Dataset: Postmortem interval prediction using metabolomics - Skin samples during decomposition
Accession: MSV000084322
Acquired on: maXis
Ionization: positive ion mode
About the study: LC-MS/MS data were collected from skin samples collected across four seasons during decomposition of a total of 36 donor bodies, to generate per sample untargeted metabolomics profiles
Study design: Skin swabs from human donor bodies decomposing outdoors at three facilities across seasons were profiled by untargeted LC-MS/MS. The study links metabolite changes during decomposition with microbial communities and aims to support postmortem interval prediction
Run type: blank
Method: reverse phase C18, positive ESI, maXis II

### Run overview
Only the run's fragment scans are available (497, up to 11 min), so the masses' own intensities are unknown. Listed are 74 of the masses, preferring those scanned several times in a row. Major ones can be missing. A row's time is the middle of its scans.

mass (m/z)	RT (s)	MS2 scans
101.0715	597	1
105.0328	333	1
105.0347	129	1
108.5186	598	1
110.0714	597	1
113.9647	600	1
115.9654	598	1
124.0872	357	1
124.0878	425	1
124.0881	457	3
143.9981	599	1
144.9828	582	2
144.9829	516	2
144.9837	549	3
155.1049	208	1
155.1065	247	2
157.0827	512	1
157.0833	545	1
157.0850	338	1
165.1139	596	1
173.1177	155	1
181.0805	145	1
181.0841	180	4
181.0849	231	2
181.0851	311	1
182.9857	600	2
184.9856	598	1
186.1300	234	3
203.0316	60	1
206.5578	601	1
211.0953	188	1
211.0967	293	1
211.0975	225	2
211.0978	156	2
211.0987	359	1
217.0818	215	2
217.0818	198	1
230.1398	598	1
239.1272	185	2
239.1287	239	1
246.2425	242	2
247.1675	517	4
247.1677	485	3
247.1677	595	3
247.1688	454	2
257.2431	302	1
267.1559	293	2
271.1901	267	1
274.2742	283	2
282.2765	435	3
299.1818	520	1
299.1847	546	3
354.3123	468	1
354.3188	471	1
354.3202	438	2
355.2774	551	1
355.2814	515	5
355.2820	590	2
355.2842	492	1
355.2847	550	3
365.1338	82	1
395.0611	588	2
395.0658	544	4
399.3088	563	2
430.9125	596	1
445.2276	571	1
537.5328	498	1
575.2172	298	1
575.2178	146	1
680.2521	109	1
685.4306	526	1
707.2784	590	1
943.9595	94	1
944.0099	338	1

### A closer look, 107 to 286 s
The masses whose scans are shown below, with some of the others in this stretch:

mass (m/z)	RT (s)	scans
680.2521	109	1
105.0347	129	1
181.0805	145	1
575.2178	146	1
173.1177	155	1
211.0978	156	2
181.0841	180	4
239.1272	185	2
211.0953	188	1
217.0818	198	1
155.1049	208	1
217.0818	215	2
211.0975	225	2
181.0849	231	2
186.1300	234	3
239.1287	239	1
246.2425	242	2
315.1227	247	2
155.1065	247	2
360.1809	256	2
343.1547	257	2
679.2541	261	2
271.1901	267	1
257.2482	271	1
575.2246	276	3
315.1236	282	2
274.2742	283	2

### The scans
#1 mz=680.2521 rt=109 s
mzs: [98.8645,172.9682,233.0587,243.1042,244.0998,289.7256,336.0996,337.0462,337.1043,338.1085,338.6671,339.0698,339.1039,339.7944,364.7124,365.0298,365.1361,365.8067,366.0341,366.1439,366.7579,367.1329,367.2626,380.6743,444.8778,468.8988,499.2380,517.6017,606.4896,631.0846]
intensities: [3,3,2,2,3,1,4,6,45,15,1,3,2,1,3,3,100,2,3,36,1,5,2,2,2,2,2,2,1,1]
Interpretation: Formula candidates: C32H42NO15+ 0.28.

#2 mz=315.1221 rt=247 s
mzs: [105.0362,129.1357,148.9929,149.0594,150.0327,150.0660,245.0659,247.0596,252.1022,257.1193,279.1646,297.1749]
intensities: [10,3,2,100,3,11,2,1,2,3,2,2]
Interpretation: Likely Diethylene glycol dibenzoate, O=C(OCCOCCOC(=O)c1ccccc1)c1ccccc1 (C18H18O5, [M+H]+). (p = 0.84).
Fragment ions: 149.0594 = C9H9O2+
Candidates for C18H18O5 [M+H]+, with the chance of each: Diethylene glycol dibenzoate, O=C(OCCOCCOC(=O)c1ccccc1)c1ccccc1: 0.84 | other: 0.16

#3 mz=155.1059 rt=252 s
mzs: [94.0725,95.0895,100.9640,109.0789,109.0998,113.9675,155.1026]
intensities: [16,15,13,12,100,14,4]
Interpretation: C9H15O2+; most likely C9H14O2 as [M+H]+. No structure assigned. A better scan would help confirm this. (p = 0.91).
Fragment ions: 109.0998 = C8H13+ loss of CH2O2
Candidates for C9H14O2 [M+H]+, with the chance of each: 2-nonen-4-olide, CCCCCC1C=CC(=O)O1: 0.39 | 2-butan-2-yl-2,3-dihydropyran-6-one, CCC(C)C1CC=CC(=O)O1: 0.05 | 2-butyl-3-methyl-2H-furan-5-one, CCCCC1OC(=O)C=C1C: 0.03 | other: 0.53

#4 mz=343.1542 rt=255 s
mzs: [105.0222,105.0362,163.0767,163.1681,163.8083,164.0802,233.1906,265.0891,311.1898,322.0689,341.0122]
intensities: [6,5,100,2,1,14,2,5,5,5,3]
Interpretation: Tentatively Di(propylene glycol) dibenzoate, CC(COCC(C)OC(=O)c1ccccc1)OC(=O)c1ccccc1 (C20H22O5, [M+H]+). A better scan would help confirm this. (p = 0.54).
Fragment ions: 163.0767 = C10H11O2+
Candidates for C20H22O5 [M+H]+, with the chance of each: Di(propylene glycol) dibenzoate, CC(COCC(C)OC(=O)c1ccccc1)OC(=O)c1ccccc1: 0.54 | 2-(2-benzoyloxypropoxy)propyl benzoate, CC(COC(=O)c1ccccc1)OCC(C)OC(=O)c1ccccc1: 0.07 | 3-(3-benzoyloxypropoxy)propyl benzoate, O=C(OCCCOCCCOC(=O)c1ccccc1)c1ccccc1: 0.06 | other: 0.33

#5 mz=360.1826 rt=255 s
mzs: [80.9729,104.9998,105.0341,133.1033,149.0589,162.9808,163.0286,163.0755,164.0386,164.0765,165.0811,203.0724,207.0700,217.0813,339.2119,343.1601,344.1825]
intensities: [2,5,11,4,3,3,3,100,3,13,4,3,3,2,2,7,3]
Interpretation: Tentatively Di(propylene glycol) dibenzoate, CC(COCC(C)OC(=O)c1ccccc1)OC(=O)c1ccccc1 or a related isomer (C20H22O5, [M+NH4]+). A better scan would help confirm this. (p = 0.59).
Fragment ions: 105.0341 = C7H5O+ | 163.0755 = C10H11O2+
Candidates for C20H22O5 [M+NH4]+, with the chance of each: Di(propylene glycol) dibenzoate, CC(COCC(C)OC(=O)c1ccccc1)OC(=O)c1ccccc1: 0.26 | 2-(2-benzoyloxypropoxy)propyl benzoate, CC(COC(=O)c1ccccc1)OCC(C)OC(=O)c1ccccc1: 0.09 | 2-(1-benzoyloxypropan-2-yloxy)propyl benzoate, CC(COC(=O)c1ccccc1)OC(C)COC(=O)c1ccccc1: 0.08 | 3-(3-benzoyloxypropoxy)propyl benzoate, O=C(OCCCOCCCOC(=O)c1ccccc1)c1ccccc1: 0.06 | other: 0.51

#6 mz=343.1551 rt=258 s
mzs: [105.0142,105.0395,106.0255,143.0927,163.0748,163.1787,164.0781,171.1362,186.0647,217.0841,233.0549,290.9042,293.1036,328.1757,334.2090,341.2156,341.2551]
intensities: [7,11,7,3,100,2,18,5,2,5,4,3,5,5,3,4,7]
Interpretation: Tentatively Di(propylene glycol) dibenzoate, CC(COCC(C)OC(=O)c1ccccc1)OC(=O)c1ccccc1 (C20H22O5, [M+H]+). A better scan would help confirm this. (p = 0.57).
Fragment ions: 163.0748 = C10H11O2+ | 217.0841 = C13H13O3+
Candidates for C20H22O5 [M+H]+, with the chance of each: Di(propylene glycol) dibenzoate, CC(COCC(C)OC(=O)c1ccccc1)OC(=O)c1ccccc1: 0.57 | 2-(2-benzoyloxypropoxy)propyl benzoate, CC(COC(=O)c1ccccc1)OCC(C)OC(=O)c1ccccc1: 0.10 | 3-(3-benzoyloxypropoxy)propyl benzoate, O=C(OCCCOCCCOC(=O)c1ccccc1)c1ccccc1: 0.09 | 2-(1-benzoyloxypropan-2-yloxy)propyl benzoate, CC(COC(=O)c1ccccc1)OC(C)COC(=O)c1ccccc1: 0.08 | other: 0.16

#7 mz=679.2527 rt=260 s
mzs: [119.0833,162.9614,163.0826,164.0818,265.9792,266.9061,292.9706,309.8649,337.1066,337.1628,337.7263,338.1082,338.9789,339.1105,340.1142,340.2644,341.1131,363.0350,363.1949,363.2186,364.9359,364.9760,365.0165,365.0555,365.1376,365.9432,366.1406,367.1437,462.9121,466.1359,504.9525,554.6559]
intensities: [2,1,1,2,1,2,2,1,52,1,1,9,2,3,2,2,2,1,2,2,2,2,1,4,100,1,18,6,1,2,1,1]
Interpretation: Formula candidates: C31H44NaO15+ 0.13.

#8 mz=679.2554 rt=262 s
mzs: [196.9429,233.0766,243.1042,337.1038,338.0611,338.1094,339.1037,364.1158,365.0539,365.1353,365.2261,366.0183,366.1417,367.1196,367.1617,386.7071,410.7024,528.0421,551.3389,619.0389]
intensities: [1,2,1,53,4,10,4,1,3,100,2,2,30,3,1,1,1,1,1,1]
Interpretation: Formula candidates: C33H43O15+ 0.31; C31H44NaO15+ 0.08.

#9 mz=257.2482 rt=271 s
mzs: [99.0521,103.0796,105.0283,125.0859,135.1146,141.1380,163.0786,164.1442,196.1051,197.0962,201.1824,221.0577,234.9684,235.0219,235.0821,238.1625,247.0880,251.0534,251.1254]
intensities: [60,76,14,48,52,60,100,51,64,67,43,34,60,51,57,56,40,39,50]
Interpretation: No annotation.

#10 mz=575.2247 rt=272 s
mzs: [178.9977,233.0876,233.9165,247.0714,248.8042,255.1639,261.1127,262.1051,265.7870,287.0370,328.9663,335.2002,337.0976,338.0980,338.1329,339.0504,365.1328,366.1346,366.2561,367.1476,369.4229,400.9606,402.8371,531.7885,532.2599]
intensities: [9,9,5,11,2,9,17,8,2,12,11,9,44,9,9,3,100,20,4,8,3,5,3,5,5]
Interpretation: C31H36NaO9+; most likely C31H36O9 as [M+Na]+. No structure assigned. A better scan would help confirm this. (p = 0.74).
Fragment ions: 247.0714 = C15H12NaO2+ | 365.1328 = C20H22NaO5+

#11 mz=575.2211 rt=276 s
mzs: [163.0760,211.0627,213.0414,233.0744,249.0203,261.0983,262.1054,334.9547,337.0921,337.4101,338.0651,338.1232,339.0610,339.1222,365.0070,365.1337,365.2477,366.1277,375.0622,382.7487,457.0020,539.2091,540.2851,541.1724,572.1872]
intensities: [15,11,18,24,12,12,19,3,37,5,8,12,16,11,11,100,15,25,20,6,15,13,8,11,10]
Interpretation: C31H36NaO9+; most likely C31H36O9 as [M+Na]+. No structure assigned. A better scan would help confirm this. (p = 0.73).
Fragment ions: 163.0760 = C10H11O2+ | 213.0414 = C9H9O6+ | 261.0983 = C11H17O7+ | 339.0610 = C20H12NaO4+ | 365.1337 = C20H22NaO5+

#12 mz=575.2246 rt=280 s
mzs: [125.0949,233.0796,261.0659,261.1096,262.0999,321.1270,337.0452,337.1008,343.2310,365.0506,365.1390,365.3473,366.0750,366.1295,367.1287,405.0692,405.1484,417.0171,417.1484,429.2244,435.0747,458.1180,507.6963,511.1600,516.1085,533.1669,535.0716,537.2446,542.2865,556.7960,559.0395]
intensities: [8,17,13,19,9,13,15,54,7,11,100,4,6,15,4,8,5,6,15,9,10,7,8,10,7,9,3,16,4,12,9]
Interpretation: Best ion formula, uncertain: C31H36NaO9+. A better scan would help confirm this. (p = 0.73).
Fragment ions: 321.1270 = C22H18NaO+ | 367.1287 = C23H20NaO3+

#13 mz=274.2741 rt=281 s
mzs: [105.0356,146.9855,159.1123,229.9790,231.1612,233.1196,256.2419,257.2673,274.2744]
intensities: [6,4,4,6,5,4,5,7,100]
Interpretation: Composition C16H36NO2+; not identified further. A better scan would help confirm this.

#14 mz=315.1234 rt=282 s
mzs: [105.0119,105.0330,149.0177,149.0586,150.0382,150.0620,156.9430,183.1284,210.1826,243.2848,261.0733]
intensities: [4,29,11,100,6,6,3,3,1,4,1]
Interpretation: Likely Diethylene glycol dibenzoate, O=C(OCCOCCOC(=O)c1ccccc1)c1ccccc1 (C18H18O5, [M+H]+). (p = 0.87).
Fragment ions: 105.0330 = C7H5O+ benzoyl | 149.0586 = C9H9O2+
Candidates for C18H18O5 [M+H]+, with the chance of each: Diethylene glycol dibenzoate, O=C(OCCOCCOC(=O)c1ccccc1)c1ccccc1: 0.87 | other: 0.13

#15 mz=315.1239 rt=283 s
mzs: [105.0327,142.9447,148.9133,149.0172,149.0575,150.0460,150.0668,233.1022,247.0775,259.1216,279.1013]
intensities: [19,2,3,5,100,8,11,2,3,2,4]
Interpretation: Best ion formula, uncertain: C18H19O5+. Much of the strong signal is not assigned to this ion.

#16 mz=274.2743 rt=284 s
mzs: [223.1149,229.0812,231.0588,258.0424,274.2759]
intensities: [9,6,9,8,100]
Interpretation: Best ion formula, uncertain: C16H36NO2+.

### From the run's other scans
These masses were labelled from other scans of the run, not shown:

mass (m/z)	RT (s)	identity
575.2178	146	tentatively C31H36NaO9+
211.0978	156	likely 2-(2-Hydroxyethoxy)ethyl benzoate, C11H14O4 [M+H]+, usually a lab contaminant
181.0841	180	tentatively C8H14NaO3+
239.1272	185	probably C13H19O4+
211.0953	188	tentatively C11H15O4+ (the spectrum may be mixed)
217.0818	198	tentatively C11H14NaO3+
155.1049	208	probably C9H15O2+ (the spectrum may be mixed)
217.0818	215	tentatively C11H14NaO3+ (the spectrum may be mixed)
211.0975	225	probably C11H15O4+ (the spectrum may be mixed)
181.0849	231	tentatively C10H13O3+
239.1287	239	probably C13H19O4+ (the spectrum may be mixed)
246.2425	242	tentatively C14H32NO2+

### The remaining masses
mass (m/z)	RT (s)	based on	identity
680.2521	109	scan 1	no label
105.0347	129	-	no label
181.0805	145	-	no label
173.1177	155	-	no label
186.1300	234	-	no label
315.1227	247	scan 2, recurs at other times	likely Diethylene glycol dibenzoate, C18H18O5 [M+H]+, usually a lab contaminant (perhaps background, or a peak's tail)
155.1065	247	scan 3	probably C9H14O2 [M+H]+
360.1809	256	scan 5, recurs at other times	tentatively Di(propylene glycol) dibenzoate or an isomer, C20H22O5 [M+NH4]+, usually a lab contaminant (perhaps background, or a peak's tail)
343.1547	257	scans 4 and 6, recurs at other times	tentatively Di(propylene glycol) dibenzoate, C20H22O5 [M+H]+, usually a lab contaminant (perhaps background, or a peak's tail)
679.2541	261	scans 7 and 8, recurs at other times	no label (perhaps background, or a peak's tail)
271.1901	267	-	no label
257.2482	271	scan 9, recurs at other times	no label (perhaps background, or a peak's tail)
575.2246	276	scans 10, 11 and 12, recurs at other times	probably C31H36O9 [M+Na]+ (perhaps background, or a peak's tail)
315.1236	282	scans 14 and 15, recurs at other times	likely Diethylene glycol dibenzoate, C18H18O5 [M+H]+, usually a lab contaminant (perhaps background, or a peak's tail)
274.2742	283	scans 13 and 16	probably C16H36NO2+